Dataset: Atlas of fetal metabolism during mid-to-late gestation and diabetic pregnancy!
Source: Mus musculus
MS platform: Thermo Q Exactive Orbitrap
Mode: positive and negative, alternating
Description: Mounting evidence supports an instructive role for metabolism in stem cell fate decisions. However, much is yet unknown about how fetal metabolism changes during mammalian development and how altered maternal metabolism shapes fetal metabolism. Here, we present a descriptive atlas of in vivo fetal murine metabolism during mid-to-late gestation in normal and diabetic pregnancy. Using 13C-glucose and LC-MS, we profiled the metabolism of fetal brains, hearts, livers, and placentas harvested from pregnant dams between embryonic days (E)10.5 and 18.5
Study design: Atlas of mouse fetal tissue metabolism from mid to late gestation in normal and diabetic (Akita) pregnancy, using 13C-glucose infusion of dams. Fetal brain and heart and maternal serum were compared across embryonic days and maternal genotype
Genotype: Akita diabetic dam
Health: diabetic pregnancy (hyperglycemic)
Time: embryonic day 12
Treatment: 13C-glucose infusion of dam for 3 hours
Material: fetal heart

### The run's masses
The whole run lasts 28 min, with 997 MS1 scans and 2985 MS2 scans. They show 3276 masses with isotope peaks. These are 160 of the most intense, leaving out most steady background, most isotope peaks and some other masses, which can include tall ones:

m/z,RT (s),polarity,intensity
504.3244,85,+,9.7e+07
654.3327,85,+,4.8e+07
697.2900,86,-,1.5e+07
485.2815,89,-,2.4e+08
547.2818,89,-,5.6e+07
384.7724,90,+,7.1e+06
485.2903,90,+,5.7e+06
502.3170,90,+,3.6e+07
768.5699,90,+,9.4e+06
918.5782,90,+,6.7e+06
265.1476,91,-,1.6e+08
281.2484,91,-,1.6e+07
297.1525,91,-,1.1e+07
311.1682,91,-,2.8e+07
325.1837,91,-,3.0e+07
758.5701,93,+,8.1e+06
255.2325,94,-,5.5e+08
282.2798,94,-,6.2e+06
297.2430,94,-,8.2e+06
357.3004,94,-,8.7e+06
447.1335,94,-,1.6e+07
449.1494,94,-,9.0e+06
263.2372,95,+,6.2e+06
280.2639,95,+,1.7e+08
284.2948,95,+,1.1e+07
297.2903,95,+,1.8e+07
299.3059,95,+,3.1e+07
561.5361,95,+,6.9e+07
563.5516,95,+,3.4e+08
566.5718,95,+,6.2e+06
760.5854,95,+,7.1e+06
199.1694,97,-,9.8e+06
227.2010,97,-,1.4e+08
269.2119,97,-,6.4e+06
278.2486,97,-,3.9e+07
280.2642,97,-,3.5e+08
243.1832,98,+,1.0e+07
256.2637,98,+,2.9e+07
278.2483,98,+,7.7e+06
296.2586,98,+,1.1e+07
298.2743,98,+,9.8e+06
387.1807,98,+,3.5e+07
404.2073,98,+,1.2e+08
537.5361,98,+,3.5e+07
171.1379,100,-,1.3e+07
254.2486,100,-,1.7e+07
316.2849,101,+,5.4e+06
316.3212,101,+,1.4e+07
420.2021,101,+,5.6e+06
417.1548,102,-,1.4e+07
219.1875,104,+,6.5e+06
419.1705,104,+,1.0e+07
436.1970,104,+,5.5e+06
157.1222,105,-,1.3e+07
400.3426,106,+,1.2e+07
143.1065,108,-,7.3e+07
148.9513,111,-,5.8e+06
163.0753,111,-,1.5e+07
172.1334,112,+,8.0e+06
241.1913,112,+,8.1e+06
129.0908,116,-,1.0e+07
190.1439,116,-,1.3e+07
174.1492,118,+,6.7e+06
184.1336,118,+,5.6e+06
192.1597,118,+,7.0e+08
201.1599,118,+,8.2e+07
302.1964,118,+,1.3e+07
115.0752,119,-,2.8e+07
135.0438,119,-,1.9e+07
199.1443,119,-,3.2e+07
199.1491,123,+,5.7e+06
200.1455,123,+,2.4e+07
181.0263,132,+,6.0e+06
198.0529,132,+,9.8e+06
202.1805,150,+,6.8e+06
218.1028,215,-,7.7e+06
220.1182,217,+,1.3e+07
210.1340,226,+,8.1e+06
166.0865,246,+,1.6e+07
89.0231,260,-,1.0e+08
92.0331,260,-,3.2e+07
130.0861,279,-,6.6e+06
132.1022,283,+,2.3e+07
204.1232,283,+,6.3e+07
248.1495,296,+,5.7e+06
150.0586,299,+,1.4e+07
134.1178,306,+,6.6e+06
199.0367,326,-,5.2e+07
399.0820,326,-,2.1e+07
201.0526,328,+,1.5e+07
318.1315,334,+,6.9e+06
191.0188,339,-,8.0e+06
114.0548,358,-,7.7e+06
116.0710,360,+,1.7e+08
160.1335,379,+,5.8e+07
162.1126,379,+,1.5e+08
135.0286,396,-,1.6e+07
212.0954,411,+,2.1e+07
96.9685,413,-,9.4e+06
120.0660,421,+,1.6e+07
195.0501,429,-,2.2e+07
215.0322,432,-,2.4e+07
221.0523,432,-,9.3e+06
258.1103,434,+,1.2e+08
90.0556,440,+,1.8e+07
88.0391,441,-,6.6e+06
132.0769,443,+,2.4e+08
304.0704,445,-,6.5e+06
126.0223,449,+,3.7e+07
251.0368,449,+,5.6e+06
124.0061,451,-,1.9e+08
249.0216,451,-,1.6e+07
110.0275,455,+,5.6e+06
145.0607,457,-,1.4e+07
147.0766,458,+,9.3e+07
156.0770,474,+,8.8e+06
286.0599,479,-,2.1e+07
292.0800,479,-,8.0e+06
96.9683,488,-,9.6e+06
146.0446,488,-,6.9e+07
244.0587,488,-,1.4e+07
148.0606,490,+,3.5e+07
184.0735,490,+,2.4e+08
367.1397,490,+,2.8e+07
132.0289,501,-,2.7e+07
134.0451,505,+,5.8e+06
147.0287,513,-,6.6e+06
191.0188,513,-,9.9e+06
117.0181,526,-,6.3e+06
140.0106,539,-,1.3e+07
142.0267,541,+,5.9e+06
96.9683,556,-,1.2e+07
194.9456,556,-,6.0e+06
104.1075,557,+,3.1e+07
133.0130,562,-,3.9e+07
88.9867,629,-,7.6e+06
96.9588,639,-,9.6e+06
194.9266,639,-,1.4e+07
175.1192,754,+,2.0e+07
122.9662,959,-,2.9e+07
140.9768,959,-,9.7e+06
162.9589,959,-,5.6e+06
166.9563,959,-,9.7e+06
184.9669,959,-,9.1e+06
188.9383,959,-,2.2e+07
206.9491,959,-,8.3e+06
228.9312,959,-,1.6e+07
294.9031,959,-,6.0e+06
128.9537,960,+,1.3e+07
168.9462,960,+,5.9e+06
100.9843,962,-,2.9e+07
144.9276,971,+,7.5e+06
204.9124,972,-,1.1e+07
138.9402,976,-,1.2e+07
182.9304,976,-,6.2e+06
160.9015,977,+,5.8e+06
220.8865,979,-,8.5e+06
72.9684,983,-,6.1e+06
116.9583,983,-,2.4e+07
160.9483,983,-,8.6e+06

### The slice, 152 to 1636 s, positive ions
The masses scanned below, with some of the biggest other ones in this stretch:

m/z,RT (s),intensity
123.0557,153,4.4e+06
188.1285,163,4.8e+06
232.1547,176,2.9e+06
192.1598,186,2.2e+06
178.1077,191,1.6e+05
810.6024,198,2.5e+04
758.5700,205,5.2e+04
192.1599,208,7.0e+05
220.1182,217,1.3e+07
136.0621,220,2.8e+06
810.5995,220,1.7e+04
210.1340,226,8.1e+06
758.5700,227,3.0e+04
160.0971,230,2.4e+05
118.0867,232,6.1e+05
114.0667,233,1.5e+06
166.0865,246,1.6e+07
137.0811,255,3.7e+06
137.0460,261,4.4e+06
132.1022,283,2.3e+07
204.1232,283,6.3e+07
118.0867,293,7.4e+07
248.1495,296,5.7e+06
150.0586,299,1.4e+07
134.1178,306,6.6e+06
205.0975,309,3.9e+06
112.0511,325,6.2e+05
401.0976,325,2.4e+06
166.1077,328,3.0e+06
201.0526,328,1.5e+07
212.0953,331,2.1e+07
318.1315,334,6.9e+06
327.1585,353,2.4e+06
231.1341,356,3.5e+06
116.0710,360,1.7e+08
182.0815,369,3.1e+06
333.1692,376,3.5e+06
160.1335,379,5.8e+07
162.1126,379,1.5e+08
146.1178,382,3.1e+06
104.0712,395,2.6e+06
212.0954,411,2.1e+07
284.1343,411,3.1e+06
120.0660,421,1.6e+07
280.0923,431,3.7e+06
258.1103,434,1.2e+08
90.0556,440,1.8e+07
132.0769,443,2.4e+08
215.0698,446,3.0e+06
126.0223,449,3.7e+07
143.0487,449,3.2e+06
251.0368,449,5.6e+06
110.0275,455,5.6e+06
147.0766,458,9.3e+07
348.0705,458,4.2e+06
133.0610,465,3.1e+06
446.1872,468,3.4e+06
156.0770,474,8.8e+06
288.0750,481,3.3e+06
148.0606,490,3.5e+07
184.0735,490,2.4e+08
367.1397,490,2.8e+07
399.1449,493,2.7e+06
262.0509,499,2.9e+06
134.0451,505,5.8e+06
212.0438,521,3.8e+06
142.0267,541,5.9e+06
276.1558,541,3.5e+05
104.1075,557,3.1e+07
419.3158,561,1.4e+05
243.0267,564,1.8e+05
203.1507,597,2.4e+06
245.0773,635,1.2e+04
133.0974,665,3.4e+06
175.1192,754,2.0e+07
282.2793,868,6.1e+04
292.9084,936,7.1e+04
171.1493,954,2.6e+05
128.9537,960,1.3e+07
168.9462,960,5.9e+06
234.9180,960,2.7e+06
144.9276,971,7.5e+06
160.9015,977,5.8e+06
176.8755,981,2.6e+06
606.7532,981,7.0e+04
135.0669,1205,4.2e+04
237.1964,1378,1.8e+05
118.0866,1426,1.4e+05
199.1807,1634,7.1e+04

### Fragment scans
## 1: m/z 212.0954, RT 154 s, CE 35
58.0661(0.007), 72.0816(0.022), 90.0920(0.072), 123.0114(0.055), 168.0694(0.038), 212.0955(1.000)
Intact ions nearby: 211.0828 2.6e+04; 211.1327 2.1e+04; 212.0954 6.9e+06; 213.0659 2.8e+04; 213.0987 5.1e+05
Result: Ion formula C7H18NO4S+; adduct and structure open. Confidence 1.00. Likely class: Organic sulfonic acids and derivatives.

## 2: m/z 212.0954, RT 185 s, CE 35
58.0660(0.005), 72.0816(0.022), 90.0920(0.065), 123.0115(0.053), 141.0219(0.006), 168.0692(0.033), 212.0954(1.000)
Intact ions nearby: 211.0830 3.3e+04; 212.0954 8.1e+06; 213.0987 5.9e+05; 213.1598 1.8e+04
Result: Ion formula C7H18NO4S+; adduct and structure open. Confidence 1.00. Likely class: Organic sulfonic acids and derivatives.

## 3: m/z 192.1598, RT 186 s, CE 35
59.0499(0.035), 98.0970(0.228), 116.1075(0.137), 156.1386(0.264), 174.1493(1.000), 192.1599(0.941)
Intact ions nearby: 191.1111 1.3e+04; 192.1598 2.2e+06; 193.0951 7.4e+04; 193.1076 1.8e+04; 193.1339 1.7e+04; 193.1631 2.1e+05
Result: Assigned product ions: 174.1493 C9H20NO2+, 156.1386 C9H18NO+. Triisopropanolamine, C9H21NO3, [M+H]+, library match (level 2). SMILES CC(O)CN(CC(C)O)CC(C)O

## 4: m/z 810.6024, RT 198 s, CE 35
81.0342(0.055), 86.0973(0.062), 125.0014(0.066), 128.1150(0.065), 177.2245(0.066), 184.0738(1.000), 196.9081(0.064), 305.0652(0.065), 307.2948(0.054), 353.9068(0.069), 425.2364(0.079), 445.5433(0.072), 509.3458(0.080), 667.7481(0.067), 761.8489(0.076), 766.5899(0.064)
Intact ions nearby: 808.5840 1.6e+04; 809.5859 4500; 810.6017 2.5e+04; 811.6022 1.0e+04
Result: Lipid: PC 38:4 (C46H84NO8P, [M+H]+).

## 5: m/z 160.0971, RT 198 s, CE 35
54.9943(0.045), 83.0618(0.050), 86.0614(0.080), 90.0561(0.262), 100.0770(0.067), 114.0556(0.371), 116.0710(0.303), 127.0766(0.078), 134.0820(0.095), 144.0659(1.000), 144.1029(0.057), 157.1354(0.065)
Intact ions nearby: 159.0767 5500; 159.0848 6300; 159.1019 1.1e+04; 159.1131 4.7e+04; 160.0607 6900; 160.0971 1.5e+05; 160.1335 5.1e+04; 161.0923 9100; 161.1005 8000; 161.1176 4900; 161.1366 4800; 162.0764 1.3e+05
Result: Neutral losses: C2H6O to 114.0556. Ion C7H14NO3+, likely [M+H]+ of C7H13NO3; structure open. Confidence 0.88.

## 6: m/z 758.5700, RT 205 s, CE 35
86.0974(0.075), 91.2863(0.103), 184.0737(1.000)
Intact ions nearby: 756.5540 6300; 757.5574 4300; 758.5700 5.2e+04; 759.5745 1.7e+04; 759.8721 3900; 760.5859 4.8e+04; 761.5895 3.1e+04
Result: Peaks explained: 184.0737 C5H15NO4P+, 86.0974 C5H12N+. Likely the lipid PC 34:2 (C42H80NO8P, [M+H]+). Confidence 0.89.

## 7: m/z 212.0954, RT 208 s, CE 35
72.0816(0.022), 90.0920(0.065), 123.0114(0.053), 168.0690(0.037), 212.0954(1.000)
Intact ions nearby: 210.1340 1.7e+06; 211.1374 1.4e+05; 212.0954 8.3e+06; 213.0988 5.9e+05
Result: Ion formula C7H18NO4S+; adduct and structure open. Confidence 1.00. Likely class: Organic sulfonic acids and derivatives.

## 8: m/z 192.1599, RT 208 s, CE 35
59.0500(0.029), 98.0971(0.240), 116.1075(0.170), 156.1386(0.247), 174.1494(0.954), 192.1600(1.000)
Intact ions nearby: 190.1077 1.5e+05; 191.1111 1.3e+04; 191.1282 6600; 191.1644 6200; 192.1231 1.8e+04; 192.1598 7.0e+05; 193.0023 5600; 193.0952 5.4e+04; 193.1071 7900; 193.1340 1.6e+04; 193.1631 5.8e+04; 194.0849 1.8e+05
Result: Neutral formula C9H21NO3 ([M+H]+); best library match Triisopropanolamine, SMILES CC(O)CN(CC(C)O)CC(C)O.

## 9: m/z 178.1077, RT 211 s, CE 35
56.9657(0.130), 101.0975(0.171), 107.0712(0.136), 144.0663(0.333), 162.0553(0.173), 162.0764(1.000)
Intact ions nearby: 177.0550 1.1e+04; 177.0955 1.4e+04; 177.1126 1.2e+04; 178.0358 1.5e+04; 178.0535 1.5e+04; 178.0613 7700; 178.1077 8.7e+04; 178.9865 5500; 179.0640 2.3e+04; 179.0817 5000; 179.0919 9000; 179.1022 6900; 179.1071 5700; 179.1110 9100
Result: Peaks explained: 162.0764 C6H12NO4+, 144.0663 C6H10NO3+, 107.0712 C4H11O3+, 101.0975 C6H13O+. Ion formula C7H16NO4+; adduct and structure open. Confidence 0.91.

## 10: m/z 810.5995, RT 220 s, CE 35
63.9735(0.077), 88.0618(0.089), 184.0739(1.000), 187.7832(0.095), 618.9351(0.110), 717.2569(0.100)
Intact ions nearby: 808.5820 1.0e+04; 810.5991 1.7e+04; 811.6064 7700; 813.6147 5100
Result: Lipid: PC 38:4 (C46H84NO8P, [M+H]+). Sum composition; the individual chains are not resolved.

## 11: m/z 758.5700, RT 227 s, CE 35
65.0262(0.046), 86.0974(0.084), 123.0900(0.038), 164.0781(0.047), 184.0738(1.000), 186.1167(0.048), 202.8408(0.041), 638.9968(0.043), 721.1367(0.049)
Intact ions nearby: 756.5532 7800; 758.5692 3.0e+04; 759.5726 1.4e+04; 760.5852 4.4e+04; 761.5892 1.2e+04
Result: Fragment formulas: 184.0738 C5H15NO4P+, 86.0974 C5H12N+. PC 34:2, C42H80NO8P, [M+H]+; phosphatidylcholine by its class-specific fragments.

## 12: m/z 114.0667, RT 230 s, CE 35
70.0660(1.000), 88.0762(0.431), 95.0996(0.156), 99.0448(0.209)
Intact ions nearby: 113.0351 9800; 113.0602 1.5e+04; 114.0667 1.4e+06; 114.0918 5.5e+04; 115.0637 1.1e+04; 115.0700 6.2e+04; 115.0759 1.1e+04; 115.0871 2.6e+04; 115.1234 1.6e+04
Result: Ion formula probably C4H8N3O+. A better scan would help confirm this.

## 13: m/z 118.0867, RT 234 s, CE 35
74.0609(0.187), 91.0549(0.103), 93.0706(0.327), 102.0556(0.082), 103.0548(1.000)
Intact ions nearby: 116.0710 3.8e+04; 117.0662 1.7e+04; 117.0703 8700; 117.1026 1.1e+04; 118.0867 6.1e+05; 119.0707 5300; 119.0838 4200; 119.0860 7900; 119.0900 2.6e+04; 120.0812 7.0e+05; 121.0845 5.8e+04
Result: Assigned product ions: 102.0556 C4H8NO2+, 74.0609 C3H8NO+. Ion formula C5H12NO2+; adduct and structure open. Some main peaks are unassigned, so the spectrum may be mixed.

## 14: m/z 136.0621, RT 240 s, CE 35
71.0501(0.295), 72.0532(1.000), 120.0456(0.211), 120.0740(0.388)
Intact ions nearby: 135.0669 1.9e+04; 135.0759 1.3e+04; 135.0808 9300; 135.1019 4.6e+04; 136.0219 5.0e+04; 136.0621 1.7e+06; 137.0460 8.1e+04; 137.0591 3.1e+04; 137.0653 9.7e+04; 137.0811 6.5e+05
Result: Ion formula probably C5H6N5+. Some main peaks are unassigned, so the spectrum may be mixed.

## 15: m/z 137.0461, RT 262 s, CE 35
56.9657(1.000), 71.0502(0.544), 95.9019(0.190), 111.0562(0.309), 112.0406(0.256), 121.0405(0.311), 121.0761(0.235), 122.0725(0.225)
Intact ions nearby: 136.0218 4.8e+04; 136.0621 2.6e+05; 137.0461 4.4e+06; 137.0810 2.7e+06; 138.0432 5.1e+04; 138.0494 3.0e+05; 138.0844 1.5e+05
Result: Ion formula C5H5N4O+; adduct and structure open. A better scan would help confirm this. Some main peaks are unassigned, so the spectrum may be mixed.

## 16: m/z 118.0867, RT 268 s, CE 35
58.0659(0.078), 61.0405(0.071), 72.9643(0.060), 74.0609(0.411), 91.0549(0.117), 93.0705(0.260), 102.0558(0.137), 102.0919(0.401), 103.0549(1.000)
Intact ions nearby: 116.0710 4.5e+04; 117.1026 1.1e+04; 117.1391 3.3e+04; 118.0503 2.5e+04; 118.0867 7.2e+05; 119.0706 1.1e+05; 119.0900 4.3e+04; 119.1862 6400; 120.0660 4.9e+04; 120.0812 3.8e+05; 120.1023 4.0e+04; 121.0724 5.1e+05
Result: Ion formula C5H12NO2+; adduct and structure open. Some main peaks are unassigned, so the spectrum may be mixed.

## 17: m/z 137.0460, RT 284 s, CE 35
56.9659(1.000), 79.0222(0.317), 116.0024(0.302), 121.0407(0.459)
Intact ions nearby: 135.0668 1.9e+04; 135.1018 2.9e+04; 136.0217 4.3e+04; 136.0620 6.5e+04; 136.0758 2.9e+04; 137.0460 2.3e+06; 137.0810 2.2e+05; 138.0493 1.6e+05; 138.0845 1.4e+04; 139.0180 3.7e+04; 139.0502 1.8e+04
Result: Ion formula probably C5H5N4O+. Some main peaks are unassigned, so the spectrum may be mixed.

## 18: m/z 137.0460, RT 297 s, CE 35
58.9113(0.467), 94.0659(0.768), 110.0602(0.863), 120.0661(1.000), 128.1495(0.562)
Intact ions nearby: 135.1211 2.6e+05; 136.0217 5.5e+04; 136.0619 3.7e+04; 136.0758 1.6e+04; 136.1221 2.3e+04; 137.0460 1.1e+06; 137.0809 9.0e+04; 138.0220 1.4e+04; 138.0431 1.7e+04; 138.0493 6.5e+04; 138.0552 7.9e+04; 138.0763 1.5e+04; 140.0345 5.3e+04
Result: Ion formula probably C5H5N4O+. Some main peaks are unassigned, so the spectrum may be mixed.

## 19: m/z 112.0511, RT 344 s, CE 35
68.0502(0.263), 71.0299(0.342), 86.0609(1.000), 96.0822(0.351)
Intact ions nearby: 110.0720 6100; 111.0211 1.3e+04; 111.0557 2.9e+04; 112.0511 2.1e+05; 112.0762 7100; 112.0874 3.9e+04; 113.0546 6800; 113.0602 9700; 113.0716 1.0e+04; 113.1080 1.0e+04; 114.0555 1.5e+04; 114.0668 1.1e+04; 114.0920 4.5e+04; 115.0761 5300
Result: Ion formula C4H6N3O+; adduct and structure open. A better scan would help confirm this. Some main peaks are unassigned, so the spectrum may be mixed.

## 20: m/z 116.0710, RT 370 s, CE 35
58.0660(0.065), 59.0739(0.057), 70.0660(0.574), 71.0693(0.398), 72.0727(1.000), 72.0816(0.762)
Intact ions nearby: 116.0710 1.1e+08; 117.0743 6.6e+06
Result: Neutral losses: CO2 to 72.0816, CH2O2 to 70.0660. Ion formula probably C5H10NO2+. Possibly formed in the source. Some main peaks are unassigned, so the spectrum may be mixed.

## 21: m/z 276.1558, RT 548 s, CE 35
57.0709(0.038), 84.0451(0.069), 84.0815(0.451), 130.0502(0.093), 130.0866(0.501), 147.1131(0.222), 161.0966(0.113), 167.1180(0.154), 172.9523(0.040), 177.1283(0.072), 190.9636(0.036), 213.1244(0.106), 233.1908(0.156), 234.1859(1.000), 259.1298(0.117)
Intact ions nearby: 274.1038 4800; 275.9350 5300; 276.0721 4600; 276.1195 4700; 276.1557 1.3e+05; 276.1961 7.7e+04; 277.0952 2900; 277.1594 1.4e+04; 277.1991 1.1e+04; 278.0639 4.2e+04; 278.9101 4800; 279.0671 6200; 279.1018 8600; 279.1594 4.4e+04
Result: Neutral losses: NH3 to 259.1298, C5H7NO3 to 147.1131. Ion formula probably C11H22N3O5+. The call may need more than this one scan. Confidence 0.82.

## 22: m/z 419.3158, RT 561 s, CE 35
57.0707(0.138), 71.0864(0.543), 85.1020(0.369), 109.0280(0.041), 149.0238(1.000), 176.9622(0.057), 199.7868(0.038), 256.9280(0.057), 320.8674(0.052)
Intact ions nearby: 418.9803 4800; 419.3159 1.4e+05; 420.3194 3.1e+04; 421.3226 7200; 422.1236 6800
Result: Ion C26H43O4+, likely [M+H]+ of C26H42O4; structure open. Confidence 0.97. Likely class: Benzene and substituted derivatives.

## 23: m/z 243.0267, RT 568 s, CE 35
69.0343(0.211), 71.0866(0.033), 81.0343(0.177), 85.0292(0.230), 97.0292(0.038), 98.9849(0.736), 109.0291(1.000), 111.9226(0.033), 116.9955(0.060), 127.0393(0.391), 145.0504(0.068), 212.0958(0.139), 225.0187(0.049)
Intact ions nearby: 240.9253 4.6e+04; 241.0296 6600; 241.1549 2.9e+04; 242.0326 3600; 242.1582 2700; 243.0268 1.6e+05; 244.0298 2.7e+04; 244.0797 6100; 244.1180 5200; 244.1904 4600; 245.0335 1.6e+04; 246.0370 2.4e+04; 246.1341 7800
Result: Ion formula C6H12O8P+; adduct and structure open. Confidence 1.00. Likely class: Organooxygen compounds.

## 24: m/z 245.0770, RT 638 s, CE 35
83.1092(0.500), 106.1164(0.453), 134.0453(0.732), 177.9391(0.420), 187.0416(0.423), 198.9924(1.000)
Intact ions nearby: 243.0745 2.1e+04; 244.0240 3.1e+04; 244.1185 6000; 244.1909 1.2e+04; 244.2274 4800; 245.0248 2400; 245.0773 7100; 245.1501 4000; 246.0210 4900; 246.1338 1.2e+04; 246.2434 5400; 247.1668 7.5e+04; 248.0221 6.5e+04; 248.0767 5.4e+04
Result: Ion formula probably C9H13N2O6+. A better scan would help confirm this. Some main peaks are unassigned, so the spectrum may be mixed.

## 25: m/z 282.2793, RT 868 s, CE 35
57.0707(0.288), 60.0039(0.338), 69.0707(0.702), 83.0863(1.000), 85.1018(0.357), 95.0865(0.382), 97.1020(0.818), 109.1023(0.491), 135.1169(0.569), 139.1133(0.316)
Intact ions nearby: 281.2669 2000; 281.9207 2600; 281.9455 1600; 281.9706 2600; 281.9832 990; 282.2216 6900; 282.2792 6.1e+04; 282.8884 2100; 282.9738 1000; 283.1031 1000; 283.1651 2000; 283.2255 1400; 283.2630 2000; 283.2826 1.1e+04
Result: Fragment formulas: 135.1169 C10H15+, 97.1020 C7H13+, 95.0865 C7H11+, 83.0863 C6H11+, 69.0707 C5H9+, 57.0707 C4H9+. Level 3: C18H35NO | [M+H]+ | FA 18:1 amide or isomer. Belongs to fatty acid amide.

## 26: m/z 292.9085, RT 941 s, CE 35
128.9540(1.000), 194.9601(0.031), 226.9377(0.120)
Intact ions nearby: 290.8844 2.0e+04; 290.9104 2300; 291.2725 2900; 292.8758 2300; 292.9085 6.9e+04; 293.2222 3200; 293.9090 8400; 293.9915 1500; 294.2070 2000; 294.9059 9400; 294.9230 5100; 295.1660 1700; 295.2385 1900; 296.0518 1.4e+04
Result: Reads as inorganic or metal-containing ion. Confidence 0.65.

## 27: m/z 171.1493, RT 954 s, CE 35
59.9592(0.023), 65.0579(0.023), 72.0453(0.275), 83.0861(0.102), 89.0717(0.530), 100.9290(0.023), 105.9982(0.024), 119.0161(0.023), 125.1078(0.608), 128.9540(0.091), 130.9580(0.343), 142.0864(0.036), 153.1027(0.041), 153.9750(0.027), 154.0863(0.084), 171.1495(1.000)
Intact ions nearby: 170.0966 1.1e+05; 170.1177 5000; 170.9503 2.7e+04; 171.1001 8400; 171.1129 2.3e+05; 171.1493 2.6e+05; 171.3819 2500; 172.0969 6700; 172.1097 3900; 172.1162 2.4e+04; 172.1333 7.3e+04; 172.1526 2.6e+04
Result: Fragment formulas: 125.1078 C7H13N2+, 89.0717 C3H9N2O+, 83.0861 C6H11+, 72.0453 C3H6NO+. Ion formula C9H19N2O+; adduct and structure open. Confidence 0.99.

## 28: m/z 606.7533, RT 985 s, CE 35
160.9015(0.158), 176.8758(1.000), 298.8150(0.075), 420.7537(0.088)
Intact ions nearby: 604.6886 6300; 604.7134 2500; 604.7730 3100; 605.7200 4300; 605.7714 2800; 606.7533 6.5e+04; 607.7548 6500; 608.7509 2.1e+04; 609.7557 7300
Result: Reads as inorganic or metal-containing ion. Confidence 0.80.

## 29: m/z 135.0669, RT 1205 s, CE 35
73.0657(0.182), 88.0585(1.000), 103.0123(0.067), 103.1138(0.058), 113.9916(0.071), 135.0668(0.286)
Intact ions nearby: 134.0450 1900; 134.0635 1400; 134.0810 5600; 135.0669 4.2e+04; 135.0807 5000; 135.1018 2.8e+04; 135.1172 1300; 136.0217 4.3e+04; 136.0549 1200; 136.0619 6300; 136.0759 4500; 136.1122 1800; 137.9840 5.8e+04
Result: Ion formula probably C6H7N4+. Some main peaks are unassigned, so the spectrum may be mixed.

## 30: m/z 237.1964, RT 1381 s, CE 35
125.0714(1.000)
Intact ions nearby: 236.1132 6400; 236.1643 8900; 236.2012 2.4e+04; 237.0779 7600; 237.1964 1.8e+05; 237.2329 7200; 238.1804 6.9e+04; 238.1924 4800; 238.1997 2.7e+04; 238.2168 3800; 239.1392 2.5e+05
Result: Ion formula probably C14H25N2O+. Confidence 0.62.

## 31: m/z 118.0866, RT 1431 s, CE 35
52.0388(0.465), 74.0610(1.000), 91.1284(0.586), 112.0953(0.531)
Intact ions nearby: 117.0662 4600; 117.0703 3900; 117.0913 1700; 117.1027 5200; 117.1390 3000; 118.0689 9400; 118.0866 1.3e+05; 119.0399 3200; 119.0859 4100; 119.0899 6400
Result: Ion formula C5H12NO2+; adduct and structure open.

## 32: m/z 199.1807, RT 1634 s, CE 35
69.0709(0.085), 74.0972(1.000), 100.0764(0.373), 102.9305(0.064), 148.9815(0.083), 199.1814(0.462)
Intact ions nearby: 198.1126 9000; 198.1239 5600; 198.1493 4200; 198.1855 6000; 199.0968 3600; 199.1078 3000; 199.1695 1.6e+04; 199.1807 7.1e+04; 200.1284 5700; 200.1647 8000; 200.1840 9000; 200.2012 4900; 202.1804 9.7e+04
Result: Ion C11H23N2O+, likely [M+H]+ of C11H22N2O; structure open. Confidence 0.89. Likely class: Organic carbonic acids and derivatives.
Candidates for C11H22N2O [M+H]+, with the chance of each: 3-cyclohexyl-1,1-diethylurea, CCN(CC)C(=O)NC1CCCCC1: 11%; not listed: 89%

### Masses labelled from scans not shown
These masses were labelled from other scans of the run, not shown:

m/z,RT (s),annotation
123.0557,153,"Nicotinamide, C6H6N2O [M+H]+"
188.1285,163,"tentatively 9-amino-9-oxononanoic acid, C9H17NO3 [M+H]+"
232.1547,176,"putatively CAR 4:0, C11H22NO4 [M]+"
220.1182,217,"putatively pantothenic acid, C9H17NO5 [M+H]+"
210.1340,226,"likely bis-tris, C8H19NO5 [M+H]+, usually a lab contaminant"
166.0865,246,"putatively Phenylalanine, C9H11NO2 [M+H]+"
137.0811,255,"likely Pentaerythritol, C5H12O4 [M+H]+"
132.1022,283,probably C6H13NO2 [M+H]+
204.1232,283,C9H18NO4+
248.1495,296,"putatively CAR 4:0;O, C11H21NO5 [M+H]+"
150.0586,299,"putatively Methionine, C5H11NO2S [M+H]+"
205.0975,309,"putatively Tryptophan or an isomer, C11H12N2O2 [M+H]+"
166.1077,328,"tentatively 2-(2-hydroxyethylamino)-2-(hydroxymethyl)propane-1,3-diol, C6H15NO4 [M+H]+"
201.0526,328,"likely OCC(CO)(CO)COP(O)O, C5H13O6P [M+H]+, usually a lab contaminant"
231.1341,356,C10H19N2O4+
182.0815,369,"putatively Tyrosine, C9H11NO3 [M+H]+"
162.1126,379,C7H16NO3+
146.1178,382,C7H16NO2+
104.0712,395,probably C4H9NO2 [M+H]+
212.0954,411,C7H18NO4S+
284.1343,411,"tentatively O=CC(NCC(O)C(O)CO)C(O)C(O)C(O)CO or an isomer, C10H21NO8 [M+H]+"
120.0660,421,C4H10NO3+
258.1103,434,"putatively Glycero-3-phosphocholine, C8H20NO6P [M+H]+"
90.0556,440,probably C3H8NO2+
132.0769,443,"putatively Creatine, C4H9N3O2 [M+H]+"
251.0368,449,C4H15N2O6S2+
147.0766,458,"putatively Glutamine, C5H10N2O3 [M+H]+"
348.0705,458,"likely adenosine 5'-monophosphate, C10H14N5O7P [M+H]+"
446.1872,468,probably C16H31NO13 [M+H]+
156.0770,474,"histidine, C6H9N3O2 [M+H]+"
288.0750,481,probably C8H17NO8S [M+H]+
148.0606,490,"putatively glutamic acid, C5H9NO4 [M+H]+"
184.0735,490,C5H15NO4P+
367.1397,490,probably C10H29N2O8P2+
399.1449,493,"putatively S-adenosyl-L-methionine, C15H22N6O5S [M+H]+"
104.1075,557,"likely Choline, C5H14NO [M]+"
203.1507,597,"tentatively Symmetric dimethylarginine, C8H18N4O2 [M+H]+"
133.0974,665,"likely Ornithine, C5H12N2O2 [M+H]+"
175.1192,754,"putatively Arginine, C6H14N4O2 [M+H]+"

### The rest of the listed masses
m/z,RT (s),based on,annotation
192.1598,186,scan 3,"putatively Triisopropanolamine, C9H21NO3 [M+H]+, usually a lab contaminant"
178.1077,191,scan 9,C7H16NO4+
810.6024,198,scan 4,"PC 38:4, C46H84NO8P [M+H]+"
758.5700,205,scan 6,"likely PC 34:2, C42H80NO8P [M+H]+"
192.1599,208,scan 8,"putatively Triisopropanolamine, C9H21NO3 [M+H]+, usually a lab contaminant"
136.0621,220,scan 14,tentatively C5H6N5+ (the spectrum may be mixed)
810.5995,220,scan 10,"PC 38:4, C46H84NO8P [M+H]+"
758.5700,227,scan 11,"PC 34:2, C42H80NO8P [M+H]+"
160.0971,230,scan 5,probably C7H13NO3 [M+H]+
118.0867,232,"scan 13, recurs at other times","probably C5H12NO2+ (the spectrum may be mixed) (perhaps background, or a peak's tail)"
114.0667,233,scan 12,tentatively C4H8N3O+
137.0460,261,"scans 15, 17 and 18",probably C5H5N4O+ (the spectrum may be mixed)
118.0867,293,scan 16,probably C5H12NO2+ (the spectrum may be mixed)
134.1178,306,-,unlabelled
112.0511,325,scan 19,probably C4H6N3O+ (the spectrum may be mixed)
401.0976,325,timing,"probably [2M+H]+ of the molecule that gives 201.0526 (likely OCC(CO)(CO)COP(O)O), usually a lab contaminant"
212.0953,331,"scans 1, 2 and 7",C7H18NO4S+
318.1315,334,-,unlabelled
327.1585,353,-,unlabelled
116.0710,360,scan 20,tentatively C5H10NO2+ (the spectrum may be mixed)
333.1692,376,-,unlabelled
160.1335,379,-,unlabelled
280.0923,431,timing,probably [M+Na]+ of the molecule that gives 258.1103 (putatively Glycero-3-phosphocholine)
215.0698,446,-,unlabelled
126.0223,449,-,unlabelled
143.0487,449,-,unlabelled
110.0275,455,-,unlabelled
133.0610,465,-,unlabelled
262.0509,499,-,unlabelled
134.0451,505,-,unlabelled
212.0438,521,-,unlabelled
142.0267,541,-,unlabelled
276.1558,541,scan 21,tentatively C11H22N3O5+
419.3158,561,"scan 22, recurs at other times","probably C26H42O4 [M+H]+ (perhaps background, or a peak's tail)"
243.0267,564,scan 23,C6H12O8P+
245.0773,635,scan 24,tentatively C9H13N2O6+ (the spectrum may be mixed)
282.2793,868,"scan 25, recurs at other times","tentatively FA 18:1 amide or an isomer, C18H35NO [M+H]+, usually a lab contaminant (perhaps background, or a peak's tail)"
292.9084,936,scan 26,probably an inorganic or metal-containing ion
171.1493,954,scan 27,C9H19N2O+
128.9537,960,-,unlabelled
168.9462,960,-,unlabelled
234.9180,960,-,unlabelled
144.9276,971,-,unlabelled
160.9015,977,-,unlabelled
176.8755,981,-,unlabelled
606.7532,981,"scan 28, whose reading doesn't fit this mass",unlabelled
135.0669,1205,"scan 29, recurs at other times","tentatively C6H7N4+ (the spectrum may be mixed) (perhaps background, or a peak's tail)"
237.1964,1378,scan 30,tentatively C14H25N2O+
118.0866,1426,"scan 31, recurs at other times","probably C5H12NO2+ (perhaps background, or a peak's tail)"
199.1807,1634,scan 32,probably C11H22N2O [M+H]+

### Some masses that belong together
- At 328 s, 2 masses probably come from one molecule, likely OCC(CO)(CO)COP(O)O (C5H13O6P), usually a lab contaminant: 201.0526 [M+H]+ and 401.0976 [2M+H]+.
- At 434 s, 2 masses probably come from one molecule, putatively Glycero-3-phosphocholine (C8H20NO6P): 258.1103 [M+H]+ and 280.0923 [M+Na]+.